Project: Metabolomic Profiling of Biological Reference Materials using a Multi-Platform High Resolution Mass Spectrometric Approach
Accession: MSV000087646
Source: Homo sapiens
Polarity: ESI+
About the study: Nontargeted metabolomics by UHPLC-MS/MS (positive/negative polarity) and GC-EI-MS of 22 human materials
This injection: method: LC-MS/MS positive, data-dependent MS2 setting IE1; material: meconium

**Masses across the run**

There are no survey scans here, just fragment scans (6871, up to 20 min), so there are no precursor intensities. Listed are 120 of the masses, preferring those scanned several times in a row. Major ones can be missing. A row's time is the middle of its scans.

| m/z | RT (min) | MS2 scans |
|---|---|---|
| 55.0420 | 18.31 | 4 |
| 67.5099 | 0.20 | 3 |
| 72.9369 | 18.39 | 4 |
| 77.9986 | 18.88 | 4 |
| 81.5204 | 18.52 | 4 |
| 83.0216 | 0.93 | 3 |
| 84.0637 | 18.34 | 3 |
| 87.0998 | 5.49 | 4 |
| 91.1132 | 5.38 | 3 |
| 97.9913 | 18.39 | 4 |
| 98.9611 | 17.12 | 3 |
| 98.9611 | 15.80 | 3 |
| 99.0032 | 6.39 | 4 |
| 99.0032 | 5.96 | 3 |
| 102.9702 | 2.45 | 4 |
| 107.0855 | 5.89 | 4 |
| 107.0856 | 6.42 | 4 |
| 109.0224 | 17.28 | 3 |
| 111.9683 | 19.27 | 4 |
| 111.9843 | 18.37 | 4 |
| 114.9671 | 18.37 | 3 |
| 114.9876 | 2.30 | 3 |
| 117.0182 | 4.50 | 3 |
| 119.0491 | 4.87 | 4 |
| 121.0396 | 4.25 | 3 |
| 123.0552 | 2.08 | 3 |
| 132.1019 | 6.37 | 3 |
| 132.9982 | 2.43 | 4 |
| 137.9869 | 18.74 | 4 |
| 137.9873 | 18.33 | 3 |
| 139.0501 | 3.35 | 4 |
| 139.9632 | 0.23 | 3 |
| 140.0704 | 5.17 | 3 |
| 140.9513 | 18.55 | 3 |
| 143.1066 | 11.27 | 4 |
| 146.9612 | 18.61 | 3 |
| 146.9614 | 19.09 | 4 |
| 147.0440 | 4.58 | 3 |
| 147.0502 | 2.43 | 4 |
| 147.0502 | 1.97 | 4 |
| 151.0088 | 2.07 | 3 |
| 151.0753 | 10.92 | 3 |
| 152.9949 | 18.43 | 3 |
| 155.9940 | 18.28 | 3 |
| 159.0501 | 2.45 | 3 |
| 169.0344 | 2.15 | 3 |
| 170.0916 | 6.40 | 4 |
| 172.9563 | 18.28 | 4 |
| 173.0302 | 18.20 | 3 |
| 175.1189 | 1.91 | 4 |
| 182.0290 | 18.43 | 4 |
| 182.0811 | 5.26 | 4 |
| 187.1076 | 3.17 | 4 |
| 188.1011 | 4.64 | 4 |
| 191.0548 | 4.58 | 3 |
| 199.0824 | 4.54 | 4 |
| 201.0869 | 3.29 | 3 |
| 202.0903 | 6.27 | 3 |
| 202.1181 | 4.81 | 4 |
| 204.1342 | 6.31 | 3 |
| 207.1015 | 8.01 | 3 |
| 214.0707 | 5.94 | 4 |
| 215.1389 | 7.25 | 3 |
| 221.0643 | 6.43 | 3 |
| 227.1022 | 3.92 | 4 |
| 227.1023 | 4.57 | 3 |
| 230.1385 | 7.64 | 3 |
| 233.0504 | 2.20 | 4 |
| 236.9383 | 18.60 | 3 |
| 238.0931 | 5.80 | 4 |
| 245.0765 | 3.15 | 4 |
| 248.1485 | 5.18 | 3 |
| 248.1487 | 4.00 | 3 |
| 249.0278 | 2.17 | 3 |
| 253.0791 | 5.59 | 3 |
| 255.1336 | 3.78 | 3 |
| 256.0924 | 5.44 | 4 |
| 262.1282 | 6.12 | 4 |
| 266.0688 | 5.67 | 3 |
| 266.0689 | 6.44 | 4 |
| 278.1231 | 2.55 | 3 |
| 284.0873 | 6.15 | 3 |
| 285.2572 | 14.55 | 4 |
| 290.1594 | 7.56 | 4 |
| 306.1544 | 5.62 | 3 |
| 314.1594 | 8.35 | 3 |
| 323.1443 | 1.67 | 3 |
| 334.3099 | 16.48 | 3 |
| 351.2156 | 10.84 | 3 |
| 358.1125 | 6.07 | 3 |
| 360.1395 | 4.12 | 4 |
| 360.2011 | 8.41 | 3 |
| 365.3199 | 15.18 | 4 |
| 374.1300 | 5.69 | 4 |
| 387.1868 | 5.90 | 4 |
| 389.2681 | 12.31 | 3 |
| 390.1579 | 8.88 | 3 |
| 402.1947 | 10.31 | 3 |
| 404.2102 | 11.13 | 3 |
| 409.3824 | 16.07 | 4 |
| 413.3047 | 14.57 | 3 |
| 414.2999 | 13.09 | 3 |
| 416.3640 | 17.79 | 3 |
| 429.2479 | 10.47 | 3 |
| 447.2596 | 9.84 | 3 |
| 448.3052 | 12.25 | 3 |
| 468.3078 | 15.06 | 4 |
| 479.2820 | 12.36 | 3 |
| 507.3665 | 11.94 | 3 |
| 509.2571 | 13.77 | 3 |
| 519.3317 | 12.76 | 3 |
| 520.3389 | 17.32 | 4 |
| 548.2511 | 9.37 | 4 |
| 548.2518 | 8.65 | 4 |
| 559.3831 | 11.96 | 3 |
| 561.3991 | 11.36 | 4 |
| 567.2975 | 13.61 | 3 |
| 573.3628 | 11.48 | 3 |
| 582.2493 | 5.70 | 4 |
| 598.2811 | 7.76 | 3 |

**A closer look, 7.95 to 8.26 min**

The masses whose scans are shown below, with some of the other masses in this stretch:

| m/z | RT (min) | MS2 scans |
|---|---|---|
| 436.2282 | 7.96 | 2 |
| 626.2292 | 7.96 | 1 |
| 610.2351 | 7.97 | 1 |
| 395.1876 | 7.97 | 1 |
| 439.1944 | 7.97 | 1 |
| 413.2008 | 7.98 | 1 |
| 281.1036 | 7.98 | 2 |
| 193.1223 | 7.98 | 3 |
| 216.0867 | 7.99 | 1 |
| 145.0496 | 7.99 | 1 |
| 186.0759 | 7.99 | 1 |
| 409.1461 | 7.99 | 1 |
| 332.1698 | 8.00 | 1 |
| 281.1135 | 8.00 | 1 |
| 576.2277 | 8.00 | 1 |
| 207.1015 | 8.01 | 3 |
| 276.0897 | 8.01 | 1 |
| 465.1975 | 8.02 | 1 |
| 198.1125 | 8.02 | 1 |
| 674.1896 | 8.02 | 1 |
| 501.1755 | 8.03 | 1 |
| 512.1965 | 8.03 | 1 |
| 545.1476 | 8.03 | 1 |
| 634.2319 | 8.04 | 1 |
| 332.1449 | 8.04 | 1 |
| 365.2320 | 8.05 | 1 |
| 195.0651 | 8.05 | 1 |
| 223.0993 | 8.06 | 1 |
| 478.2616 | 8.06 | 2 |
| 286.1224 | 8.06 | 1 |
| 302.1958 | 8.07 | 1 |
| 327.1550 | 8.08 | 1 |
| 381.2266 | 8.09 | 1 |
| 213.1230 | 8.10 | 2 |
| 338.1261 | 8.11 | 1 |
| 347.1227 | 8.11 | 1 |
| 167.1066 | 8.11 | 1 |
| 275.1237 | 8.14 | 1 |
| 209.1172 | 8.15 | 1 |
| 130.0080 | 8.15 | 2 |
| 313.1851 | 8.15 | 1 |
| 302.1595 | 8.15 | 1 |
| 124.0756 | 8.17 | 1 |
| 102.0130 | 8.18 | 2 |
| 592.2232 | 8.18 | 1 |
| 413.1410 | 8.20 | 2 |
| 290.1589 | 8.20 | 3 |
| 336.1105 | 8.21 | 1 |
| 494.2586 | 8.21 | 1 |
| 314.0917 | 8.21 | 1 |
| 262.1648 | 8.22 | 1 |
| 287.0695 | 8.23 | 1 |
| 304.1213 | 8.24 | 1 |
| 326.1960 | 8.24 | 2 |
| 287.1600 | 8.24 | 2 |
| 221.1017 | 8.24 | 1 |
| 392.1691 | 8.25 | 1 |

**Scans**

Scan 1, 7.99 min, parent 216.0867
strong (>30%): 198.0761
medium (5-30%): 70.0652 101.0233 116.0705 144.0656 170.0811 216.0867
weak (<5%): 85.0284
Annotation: [M+H]+ of C9H13NO5, probably Succinyl-L-proline, O=C(O)CCC(=O)N1CCCC1C(=O)O.
Chance of each structure for C9H13NO5 [M+H]+: 75% Succinyl-L-proline, O=C(O)CCC(=O)N1CCCC1C(=O)O; 25% not listed
Peak formulas, by exact mass: 216.0867 = C9H14NO5+ precursor; 198.0761 = C9H12NO4+ loss of H2O; 170.0811 = C8H12NO3+ loss of CH2O2; 144.0656 = C6H10NO3+ (piece *C(=O)N1CCCC1C(=O)O); 116.0705 = C5H10NO2+ (piece *N1CCCC1C(=O)O); 101.0233 = C4H5O3+ (piece *C(=O)CCC(=O)O); 70.0652 = C4H8N+ pyrrolinium (proline/pyrrolidine immonium)

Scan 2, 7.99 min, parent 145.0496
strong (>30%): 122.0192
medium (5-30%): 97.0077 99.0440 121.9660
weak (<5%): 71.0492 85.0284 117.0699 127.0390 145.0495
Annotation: The ion is C6H9O4+. Much of the strong signal is not assigned to this ion.

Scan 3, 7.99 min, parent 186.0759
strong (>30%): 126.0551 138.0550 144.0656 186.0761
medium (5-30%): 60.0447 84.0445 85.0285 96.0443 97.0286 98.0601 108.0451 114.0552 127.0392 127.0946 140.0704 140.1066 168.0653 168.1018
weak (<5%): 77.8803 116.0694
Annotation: The ion is C8H12NO4+.
Peak formulas, by exact mass: 186.0761 = C8H12NO4+ precursor; 168.0653 = C8H10NO3+ loss of H2O; 144.0656 = C6H10NO3+ loss of C2H2O; 140.0704 = C7H10NO2+ loss of CH2O2; 138.0550 = C7H8NO2+ loss of CH4O2; 127.0392 = C6H7O3+ loss of C2H5NO; 126.0551 = C6H8NO2+ loss of C2H4O2; 114.0552 = C5H8NO2+ loss of C3H4O2; 108.0451 = C6H6NO+ loss of C2H6O3; 98.0601 = C5H8NO+ loss of C3H4O3; 97.0286 = C5H5O2+ loss of C3H7NO2; 96.0443 = C5H6NO+ loss of C3H6O3; 85.0285 = C4H5O2+ loss of C4H7NO2; 84.0445 = C4H6NO+ loss of C4H6O3; 60.0447 = C2H6NO+ loss of C6H6O3

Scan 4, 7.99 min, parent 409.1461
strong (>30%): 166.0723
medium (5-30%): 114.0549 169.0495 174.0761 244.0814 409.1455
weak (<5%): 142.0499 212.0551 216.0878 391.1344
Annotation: Candidate ion formulas, none certain: C16H21N6O7+, score 0.79. If right, neutral C16H20N6O7, [M+H]+. If C16H21N6O7+: fragment formulas: 244.0814 C10H14NO6+, 174.0761 C7H12NO4+, 169.0495 C8H9O4+, 166.0723 C6H8N5O+, 114.0549 C5H8NO2+.

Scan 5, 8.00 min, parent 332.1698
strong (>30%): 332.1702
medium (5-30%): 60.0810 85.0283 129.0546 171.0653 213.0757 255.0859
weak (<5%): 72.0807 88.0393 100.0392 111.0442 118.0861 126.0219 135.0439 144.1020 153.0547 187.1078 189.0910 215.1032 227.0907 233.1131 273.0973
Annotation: Likely the lipid CAR 8:2;O3 (C15H25NO7, [M+H]+).
Peak formulas, by exact mass: 332.1702 = C15H26NO7+ precursor; 273.0973 = C12H17O7+ loss of C3H9N; 255.0859 = C12H15O6+; 227.0907 = C11H15O5+ loss of C4H11NO2; 213.0757 = C10H13O5+ loss of C5H13NO2; 189.0910 = C12H13O2+; 171.0653 = C8H11O4+ loss of C7H15NO3; 153.0547 = C8H9O3+ loss of C7H17NO4; 144.1020 = C7H14NO2+ loss of C8H12O5; 135.0439 = C8H7O2+; 129.0546 = C6H9O3+; 118.0861 = C5H12NO2+; 111.0442 = C6H7O2+; 100.0392 = C4H6NO2+; 88.0393 = C3H6NO2+; 85.0283 = C4H5O2+; 72.0807 = C4H10N+; 60.0810 = C3H10N+

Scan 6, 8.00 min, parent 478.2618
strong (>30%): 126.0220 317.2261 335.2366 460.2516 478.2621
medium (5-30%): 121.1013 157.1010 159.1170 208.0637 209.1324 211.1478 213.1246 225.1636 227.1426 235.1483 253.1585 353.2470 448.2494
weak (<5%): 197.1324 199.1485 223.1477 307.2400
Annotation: The ion is C26H40NO5S+.
Peak formulas, by exact mass: 478.2621 = C26H40NO5S+ precursor; 460.2516 = C26H38NO4S+ loss of H2O; 353.2470 = C24H33O2+ loss of C2H7NO3S; 335.2366 = C24H31O+; 317.2261 = C24H29+; 253.1585 = C18H21O+; 235.1483 = C18H19+; 227.1426 = C16H19O+; 225.1636 = C17H21+; 223.1477 = C17H19+; 211.1478 = C16H19+; 209.1324 = C16H17+; 208.0637 = C7H14NO4S+; 199.1485 = C15H19+; 197.1324 = C15H17+; 159.1170 = C12H15+; 157.1010 = C12H13+; 126.0220 = C2H8NO3S+; 121.1013 = C9H13+

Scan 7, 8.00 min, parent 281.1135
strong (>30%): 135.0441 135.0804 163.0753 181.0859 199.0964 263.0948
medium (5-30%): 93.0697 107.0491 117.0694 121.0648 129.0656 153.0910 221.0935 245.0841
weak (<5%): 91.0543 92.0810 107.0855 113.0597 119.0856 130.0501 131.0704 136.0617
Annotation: C13H17N2O5+; most likely C13H16N2O5 as [M+H]+. No structure assigned.
Peak formulas, by exact mass: 199.0964 = C10H15O4+ loss of C3H2N2O; 181.0859 = C10H13O3+ loss of C3H4N2O2; 163.0753 = C10H11O2+ loss of C3H6N2O3; 153.0910 = C9H13O2+ loss of C4H4N2O3; 135.0804 = C9H11O+ loss of C4H6N2O4; 135.0441 = C8H7O2+ loss of C5H10N2O3; 130.0501 = C5H8NO3+ loss of C8H9NO2; 129.0656 = C5H9N2O2+ loss of C8H8O3; 121.0648 = C8H9O+ loss of C5H8N2O4; 117.0694 = C9H9+ loss of C4H8N2O5; 113.0597 = C6H9O2+ loss of C7H8N2O3; 107.0855 = C8H11+ loss of C5H6N2O5; 107.0491 = C7H7O+ loss of C6H10N2O4; 93.0697 = C7H9+ loss of C6H8N2O5

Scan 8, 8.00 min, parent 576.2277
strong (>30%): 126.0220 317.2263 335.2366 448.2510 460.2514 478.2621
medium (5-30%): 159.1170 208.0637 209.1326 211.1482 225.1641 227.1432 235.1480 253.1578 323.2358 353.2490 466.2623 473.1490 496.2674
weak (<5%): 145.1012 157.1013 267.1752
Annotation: Best ion formula, uncertain: C26H42NO9S2+.
Peak formulas, by exact mass: 478.2621 = C26H40NO5S+ loss of H2O4S; 466.2623 = C25H40NO5S+ loss of CH2O4S; 448.2510 = C25H38NO4S+ loss of CH4O5S; 335.2366 = C24H31O+; 323.2358 = C23H31O+; 317.2263 = C24H29+; 267.1752 = C19H23O+; 253.1578 = C18H21O+; 235.1480 = C18H19+; 227.1432 = C16H19O+; 225.1641 = C17H21+; 211.1482 = C16H19+; 209.1326 = C16H17+; 208.0637 = C7H14NO4S+; 159.1170 = C12H15+; 157.1013 = C12H13+; 145.1012 = C11H13+; 126.0220 = C2H8NO3S+

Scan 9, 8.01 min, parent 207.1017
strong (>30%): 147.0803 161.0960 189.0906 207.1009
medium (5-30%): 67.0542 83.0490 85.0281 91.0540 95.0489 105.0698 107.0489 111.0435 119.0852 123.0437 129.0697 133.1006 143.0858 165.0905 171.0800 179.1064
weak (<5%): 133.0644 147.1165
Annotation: The ion is C12H15O3+.
Peak formulas, by exact mass: 207.1009 = C12H15O3+ precursor; 189.0906 = C12H13O2+ loss of H2O; 179.1064 = C11H15O2+ loss of CO; 171.0800 = C12H11O+ loss of 2 H2O; 165.0905 = C10H13O2+ loss of C2H2O; 161.0960 = C11H13O+ loss of CH2O2; 147.0803 = C10H11O+ loss of C2H4O2; 143.0858 = C11H11+ loss of CH2O2 + H2O; 133.1006 = C10H13+ loss of C2H2O3; 133.0644 = C9H9O+ loss of C3H6O2; 129.0697 = C10H9+ loss of C2H6O3; 123.0437 = C7H7O2+ loss of C5H8O; 119.0852 = C9H11+ loss of C3H4O3; 111.0435 = C6H7O2+ loss of C6H8O; 107.0489 = C7H7O+ loss of C5H8O2; 105.0698 = C8H9+ loss of C4H6O3; 95.0489 = C6H7O+ loss of C6H8O2; 91.0540 = C7H7+ loss of C5H8O3; 85.0281 = C4H5O2+ loss of C8H10O; 83.0490 = C5H7O+ loss of C7H8O2; 67.0542 = C5H7+ loss of C7H8O3

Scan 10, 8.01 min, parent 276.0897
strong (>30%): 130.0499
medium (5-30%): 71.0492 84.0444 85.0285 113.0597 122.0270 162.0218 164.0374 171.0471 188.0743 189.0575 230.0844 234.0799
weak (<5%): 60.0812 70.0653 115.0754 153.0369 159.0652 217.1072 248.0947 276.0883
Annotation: C11H18NO5S+; most likely C11H17NO5S as [M+H]+. No structure assigned.
Peak formulas, by exact mass: 276.0883 = C11H18NO5S+ precursor; 234.0799 = C9H16NO4S+ loss of C2H2O; 230.0844 = C10H16NO3S+ loss of CH2O2; 189.0575 = C8H13O3S+ loss of C3H5NO2; 188.0743 = C8H14NO2S+ loss of C3H4O3; 171.0471 = C8H11O2S+ loss of C3H7NO3; 164.0374 = C5H10NO3S+ loss of C6H8O2; 162.0218 = C5H8NO3S+ loss of C6H10O2; 130.0499 = C5H8NO3+ loss of C6H10O2S; 122.0270 = C3H8NO2S+ loss of C8H10O3; 113.0597 = C6H9O2+ loss of C5H9NO3S; 85.0285 = C4H5O2+ loss of C7H13NO3S; 84.0444 = C4H6NO+ loss of C7H12O4S; 71.0492 = C4H7O+

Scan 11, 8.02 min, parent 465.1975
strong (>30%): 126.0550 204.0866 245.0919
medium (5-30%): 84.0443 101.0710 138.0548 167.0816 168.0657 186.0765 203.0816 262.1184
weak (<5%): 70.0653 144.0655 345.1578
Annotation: Candidate ion formulas, none certain: C21H29N4O8+, score 0.48. Neutral losses: C8H13NO5 to 262.1184. Fragments with one fitting formula: 168.0657 C8H10NO3+, 167.0816 C8H11N2O2+, 138.0548 C7H8NO2+, 126.0550 C6H8NO2+, 101.0710 C4H9N2O+, 84.0443 C4H6NO+.

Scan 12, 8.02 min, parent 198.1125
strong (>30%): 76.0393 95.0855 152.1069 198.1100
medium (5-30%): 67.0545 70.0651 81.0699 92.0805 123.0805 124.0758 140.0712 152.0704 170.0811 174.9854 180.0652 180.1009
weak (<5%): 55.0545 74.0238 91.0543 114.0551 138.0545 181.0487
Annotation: The ion is C10H16NO3+. Class: Carboxylic acids and derivatives.
Peak formulas, by exact mass: 180.1009 = C10H14NO2+ loss of H2O; 170.0811 = C8H12NO3+ loss of C2H4; 152.1069 = C9H14NO+ loss of CH2O2; 152.0704 = C8H10NO2+ loss of C2H6O; 140.0712 = C7H10NO2+ loss of C3H6O; 138.0545 = C7H8NO2+ loss of C3H8O; 124.0758 = C7H10NO+ loss of C3H6O2; 123.0805 = C8H11O+ loss of C2H5NO2; 95.0855 = C7H11+ loss of C3H5NO3; 91.0543 = C7H7+ loss of C3H9NO3; 81.0699 = C6H9+ loss of C4H7NO3; 76.0393 = C2H6NO2+ loss of C8H10O; 74.0238 = C2H4NO2+ loss of C8H12O; 70.0651 = C4H8N+ loss of C6H8O3; 67.0545 = C5H7+ loss of C5H9NO3; 55.0545 = C4H7+ loss of C6H9NO3

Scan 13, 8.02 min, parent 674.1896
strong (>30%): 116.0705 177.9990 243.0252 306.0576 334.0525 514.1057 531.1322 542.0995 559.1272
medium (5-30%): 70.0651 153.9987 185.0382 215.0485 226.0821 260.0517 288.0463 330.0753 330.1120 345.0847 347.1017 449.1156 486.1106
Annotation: C25H36N7O11S2+; most likely C25H35N7O11S2 as [M+H]+. No structure assigned. Class: Carboxylic acids and derivatives.
Peak formulas, by exact mass: 559.1272 = C20H27N6O9S2+ loss of C5H9NO2; 542.0995 = C20H24N5O9S2+ loss of C5H12N2O2; 531.1322 = C19H27N6O8S2+ loss of C6H9NO3; 514.1057 = C19H24N5O8S2+ loss of C6H12N2O3; 226.0821 = C9H12N3O4+; 116.0705 = C5H10NO2+; 70.0651 = C4H8N+

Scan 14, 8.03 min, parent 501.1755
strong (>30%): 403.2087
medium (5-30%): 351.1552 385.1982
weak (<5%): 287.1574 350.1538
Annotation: Best ion formula, uncertain: C21H34NaO10S+.
Peak formulas, by exact mass: 403.2087 = C21H32NaO6+ loss of H2O4S

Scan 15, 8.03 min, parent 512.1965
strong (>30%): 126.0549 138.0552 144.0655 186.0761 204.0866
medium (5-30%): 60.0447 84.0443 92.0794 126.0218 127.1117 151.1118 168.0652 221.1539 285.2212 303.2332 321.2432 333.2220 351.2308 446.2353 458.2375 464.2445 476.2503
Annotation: The ion is C20H34NO14+. Class: Organooxygen compounds.
Peak formulas, by exact mass: 221.1539 = C14H21O2+; 204.0866 = C8H14NO5+; 186.0761 = C8H12NO4+; 168.0652 = C8H10NO3+; 151.1118 = C10H15O+; 144.0655 = C6H10NO3+; 138.0552 = C7H8NO2+; 127.1117 = C8H15O+; 126.0549 = C6H8NO2+; 84.0443 = C4H6NO+; 60.0447 = C2H6NO+

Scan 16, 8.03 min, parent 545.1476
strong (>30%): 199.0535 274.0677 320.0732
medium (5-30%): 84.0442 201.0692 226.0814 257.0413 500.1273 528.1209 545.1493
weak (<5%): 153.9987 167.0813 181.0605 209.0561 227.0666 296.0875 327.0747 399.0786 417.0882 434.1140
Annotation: Candidate ion formulas, none certain: C28H25N4O6S+, score 0.20. Neutral losses: NH3 to 528.1209. Fragments with one fitting formula: 84.0442 C4H6NO+.

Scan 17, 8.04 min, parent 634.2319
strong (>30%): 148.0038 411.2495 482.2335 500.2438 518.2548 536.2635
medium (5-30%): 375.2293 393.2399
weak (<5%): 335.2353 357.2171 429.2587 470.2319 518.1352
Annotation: C26H45NNaO11S2+; most likely C26H45NO11S2 as [M+Na]+. No structure assigned. Class: Steroids and steroid derivatives.
Peak formulas, by exact mass: 536.2635 = C26H43NNaO7S+ loss of H2O4S; 518.2548 = C25H42O9S+•; 500.2438 = C25H40O8S+•; 482.2335 = C25H38O7S+•

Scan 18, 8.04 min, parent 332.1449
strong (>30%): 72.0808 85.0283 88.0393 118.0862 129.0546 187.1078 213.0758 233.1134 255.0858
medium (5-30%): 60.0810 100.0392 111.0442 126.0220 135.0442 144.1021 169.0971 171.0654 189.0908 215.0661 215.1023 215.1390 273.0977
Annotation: Best ion formula, uncertain: C13H22N3O7+.
Peak formulas, by exact mass: 273.0977 = C12H17O7+ loss of CH5N3; 255.0858 = C12H15O6+ loss of CH7N3O; 233.1134 = C9H17N2O5+ loss of C4H5NO2; 215.1390 = C10H19N2O3+ loss of C3H3NO4; 215.1023 = C9H15N2O4+ loss of C4H7NO3; 215.0661 = C8H11N2O5+ loss of C5H11NO2; 213.0758 = C10H13O5+ loss of C3H9N3O2; 189.0908 = C12H13O2+; 187.1078 = C8H15N2O3+ loss of C5H7NO4; 171.0654 = C8H11O4+ loss of C5H11N3O3; 169.0971 = C8H13N2O2+ loss of C5H9NO5; 144.1021 = C7H14NO2+ loss of C6H8N2O5; 135.0442 = C8H7O2+ loss of C5H15N3O5; 129.0546 = C6H9O3+; 118.0862 = C5H12NO2+; 111.0442 = C6H7O2+; 100.0392 = C4H6NO2+; 88.0393 = C3H6NO2+; 85.0283 = C4H5O2+; 72.0808 = C4H10N+; 60.0810 = C3H10N+

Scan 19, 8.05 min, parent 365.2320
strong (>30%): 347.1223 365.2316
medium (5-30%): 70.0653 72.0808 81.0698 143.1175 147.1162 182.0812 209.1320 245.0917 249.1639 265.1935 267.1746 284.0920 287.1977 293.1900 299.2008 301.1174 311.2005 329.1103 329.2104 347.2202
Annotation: Neutral losses: 2 H2O to 329.2104, 3 H2O to 311.2005. Fragments with one fitting formula: 147.1162 C11H15+, 143.1175 C7H15N2O+, 81.0698 C6H9+, 72.0808 C4H10N+, 70.0653 C4H8N+.

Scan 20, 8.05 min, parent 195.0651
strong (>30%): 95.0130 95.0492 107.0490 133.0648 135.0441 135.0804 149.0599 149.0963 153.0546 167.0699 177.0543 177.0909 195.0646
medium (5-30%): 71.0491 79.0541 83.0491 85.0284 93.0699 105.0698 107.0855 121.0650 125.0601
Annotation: The ion is C10H11O4+.
Peak formulas, by exact mass: 195.0646 = C10H11O4+ precursor; 177.0543 = C10H9O3+ loss of H2O; 167.0699 = C9H11O3+ loss of CO; 153.0546 = C8H9O3+ loss of C2H2O; 149.0599 = C9H9O2+ loss of CH2O2; 135.0441 = C8H7O2+ loss of C2H4O2; 133.0648 = C9H9O+ loss of CH2O3; 125.0601 = C7H9O2+ loss of C3H2O2; 121.0650 = C8H9O+ loss of C2H2O3; 107.0855 = C8H11+ loss of C2O4; 107.0490 = C7H7O+ loss of C3H4O3; 105.0698 = C8H9+ loss of C2H2O4; 95.0492 = C6H7O+ loss of C4H4O3; 95.0130 = C5H3O2+ loss of C5H8O2; 93.0699 = C7H9+ loss of C3H2O4; 85.0284 = C4H5O2+ loss of C6H6O2; 83.0491 = C5H7O+ loss of C5H4O3; 79.0541 = C6H7+ loss of C4H4O4; 71.0491 = C4H7O+ loss of C6H4O3

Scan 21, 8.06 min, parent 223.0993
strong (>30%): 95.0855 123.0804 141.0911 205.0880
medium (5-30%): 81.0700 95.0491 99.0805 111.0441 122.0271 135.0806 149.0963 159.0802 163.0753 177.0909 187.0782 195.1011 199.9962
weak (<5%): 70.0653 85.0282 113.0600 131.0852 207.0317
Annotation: Best ion formula, uncertain: C9H19O4S+. This spectrum alone may not be enough to confirm it.
Chance of each structure for C9H18O4S [M+H]+: 10% C[S+]([O-])CCC(O)CCCCC(=O)O (in silico); 3% C[S+]([O-])CCCCCC(O)CC(=O)O (in silico); 87% not listed
Peak formulas, by exact mass: 187.0782 = C9H15O2S+ loss of 2 H2O; 141.0911 = C8H13O2+; 135.0806 = C9H11O+; 123.0804 = C8H11O+; 113.0600 = C6H9O2+; 111.0441 = C6H7O2+; 99.0805 = C6H11O+ loss of C3H8O3S; 95.0855 = C7H11+; 95.0491 = C6H7O+; 85.0282 = C4H5O2+; 81.0700 = C6H9+

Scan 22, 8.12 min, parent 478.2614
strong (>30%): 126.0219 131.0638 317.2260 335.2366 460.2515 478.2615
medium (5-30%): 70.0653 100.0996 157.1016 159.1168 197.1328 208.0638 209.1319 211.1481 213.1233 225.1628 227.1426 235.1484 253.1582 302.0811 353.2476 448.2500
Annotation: The ion is C26H40NO5S+. Class: Steroids and steroid derivatives.
Peak formulas, by exact mass: 478.2615 = C26H40NO5S+ precursor; 460.2515 = C26H38NO4S+ loss of H2O; 448.2500 = C25H38NO4S+ loss of CH2O; 353.2476 = C24H33O2+ loss of C2H7NO3S; 335.2366 = C24H31O+; 317.2260 = C24H29+; 253.1582 = C18H21O+; 235.1484 = C18H19+; 227.1426 = C16H19O+; 225.1628 = C17H21+; 211.1481 = C16H19+; 209.1319 = C16H17+; 208.0638 = C7H14NO4S+; 197.1328 = C15H17+; 159.1168 = C12H15+; 157.1016 = C12H13+; 126.0219 = C2H8NO3S+; 70.0653 = C4H8N+

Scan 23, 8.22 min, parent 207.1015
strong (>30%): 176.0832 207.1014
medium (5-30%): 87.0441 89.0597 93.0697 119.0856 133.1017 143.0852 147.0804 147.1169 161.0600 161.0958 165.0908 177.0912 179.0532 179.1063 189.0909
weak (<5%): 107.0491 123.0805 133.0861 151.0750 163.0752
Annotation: The ion is C12H15O3+.
Peak formulas, by exact mass: 207.1014 = C12H15O3+ precursor; 189.0909 = C12H13O2+ loss of H2O; 179.1063 = C11H15O2+ loss of CO; 177.0912 = C11H13O2+ loss of CH2O; 176.0832 = C11H12O2+•; 165.0908 = C10H13O2+ loss of C2H2O; 163.0752 = C10H11O2+ loss of C2H4O; 161.0958 = C11H13O+ loss of CH2O2; 161.0600 = C10H9O2+ loss of C2H6O; 151.0750 = C9H11O2+ loss of C3H4O; 147.0804 = C10H11O+ loss of C2H4O2; 143.0852 = C11H11+ loss of CH2O2 + H2O; 133.1017 = C10H13+ loss of C2H2O3; 123.0805 = C8H11O+ loss of C4H4O2; 119.0856 = C9H11+ loss of C3H4O3; 107.0491 = C7H7O+ loss of C5H8O2; 93.0697 = C7H9+ loss of C5H6O3; 87.0441 = C4H7O2+ loss of C8H8O

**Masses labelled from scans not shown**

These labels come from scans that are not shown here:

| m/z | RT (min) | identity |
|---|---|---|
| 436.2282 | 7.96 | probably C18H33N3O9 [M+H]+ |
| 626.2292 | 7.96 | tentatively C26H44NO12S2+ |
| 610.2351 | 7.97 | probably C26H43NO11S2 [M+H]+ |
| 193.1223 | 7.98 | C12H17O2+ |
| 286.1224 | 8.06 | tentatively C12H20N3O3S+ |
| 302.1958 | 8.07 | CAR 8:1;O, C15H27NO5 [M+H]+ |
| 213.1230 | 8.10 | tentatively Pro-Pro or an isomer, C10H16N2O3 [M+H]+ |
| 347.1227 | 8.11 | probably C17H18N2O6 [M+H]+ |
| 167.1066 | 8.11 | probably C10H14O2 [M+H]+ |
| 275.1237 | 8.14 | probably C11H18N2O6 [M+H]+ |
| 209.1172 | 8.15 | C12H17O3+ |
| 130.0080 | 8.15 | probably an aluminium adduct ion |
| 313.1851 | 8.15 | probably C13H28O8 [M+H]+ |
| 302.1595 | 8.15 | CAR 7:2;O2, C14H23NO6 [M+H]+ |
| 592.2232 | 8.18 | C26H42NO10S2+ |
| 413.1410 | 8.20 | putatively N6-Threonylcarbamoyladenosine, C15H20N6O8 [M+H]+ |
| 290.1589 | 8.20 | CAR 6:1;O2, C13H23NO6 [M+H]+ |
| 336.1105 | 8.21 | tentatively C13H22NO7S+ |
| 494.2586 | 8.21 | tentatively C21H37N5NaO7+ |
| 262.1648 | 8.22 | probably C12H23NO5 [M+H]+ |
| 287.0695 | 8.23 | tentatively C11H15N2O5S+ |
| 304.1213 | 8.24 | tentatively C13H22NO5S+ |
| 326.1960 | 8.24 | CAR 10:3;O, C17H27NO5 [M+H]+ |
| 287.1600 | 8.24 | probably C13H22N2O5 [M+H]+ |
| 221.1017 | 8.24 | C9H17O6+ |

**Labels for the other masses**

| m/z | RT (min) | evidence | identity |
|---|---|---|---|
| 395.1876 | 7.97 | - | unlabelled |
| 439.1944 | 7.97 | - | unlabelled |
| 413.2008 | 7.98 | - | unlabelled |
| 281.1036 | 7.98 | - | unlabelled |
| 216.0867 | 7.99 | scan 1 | likely Succinyl-L-proline, C9H13NO5 [M+H]+ |
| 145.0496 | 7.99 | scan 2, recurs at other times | probably C6H9O4+ (the spectrum may be mixed) (perhaps background, or a peak's tail) |
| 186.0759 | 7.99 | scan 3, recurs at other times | C8H12NO4+ (perhaps background, or a peak's tail) |
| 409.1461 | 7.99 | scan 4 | unlabelled |
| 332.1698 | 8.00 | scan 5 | likely CAR 8:2;O3, C15H25NO7 [M+H]+ |
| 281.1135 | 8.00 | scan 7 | probably C13H16N2O5 [M+H]+ |
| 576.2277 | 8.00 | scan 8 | tentatively C26H42NO9S2+ |
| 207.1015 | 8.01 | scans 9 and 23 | C12H15O3+ |
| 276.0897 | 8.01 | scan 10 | probably C11H17NO5S [M+H]+ |
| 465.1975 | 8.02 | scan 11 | unlabelled |
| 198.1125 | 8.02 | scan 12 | C10H16NO3+ |
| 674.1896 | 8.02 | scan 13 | probably C25H35N7O11S2 [M+H]+ |
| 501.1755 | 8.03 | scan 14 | tentatively C21H34NaO10S+ |
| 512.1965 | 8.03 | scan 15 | C20H34NO14+ |
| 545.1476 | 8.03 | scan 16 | unlabelled |
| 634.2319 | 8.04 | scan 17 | probably C26H45NO11S2 [M+Na]+ |
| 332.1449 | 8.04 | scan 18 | tentatively C13H22N3O7+ |
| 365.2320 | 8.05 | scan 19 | unlabelled |
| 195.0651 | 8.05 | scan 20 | C10H11O4+ |
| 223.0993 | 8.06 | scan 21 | tentatively C9H19O4S+ |
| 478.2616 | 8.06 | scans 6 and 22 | C26H40NO5S+ |
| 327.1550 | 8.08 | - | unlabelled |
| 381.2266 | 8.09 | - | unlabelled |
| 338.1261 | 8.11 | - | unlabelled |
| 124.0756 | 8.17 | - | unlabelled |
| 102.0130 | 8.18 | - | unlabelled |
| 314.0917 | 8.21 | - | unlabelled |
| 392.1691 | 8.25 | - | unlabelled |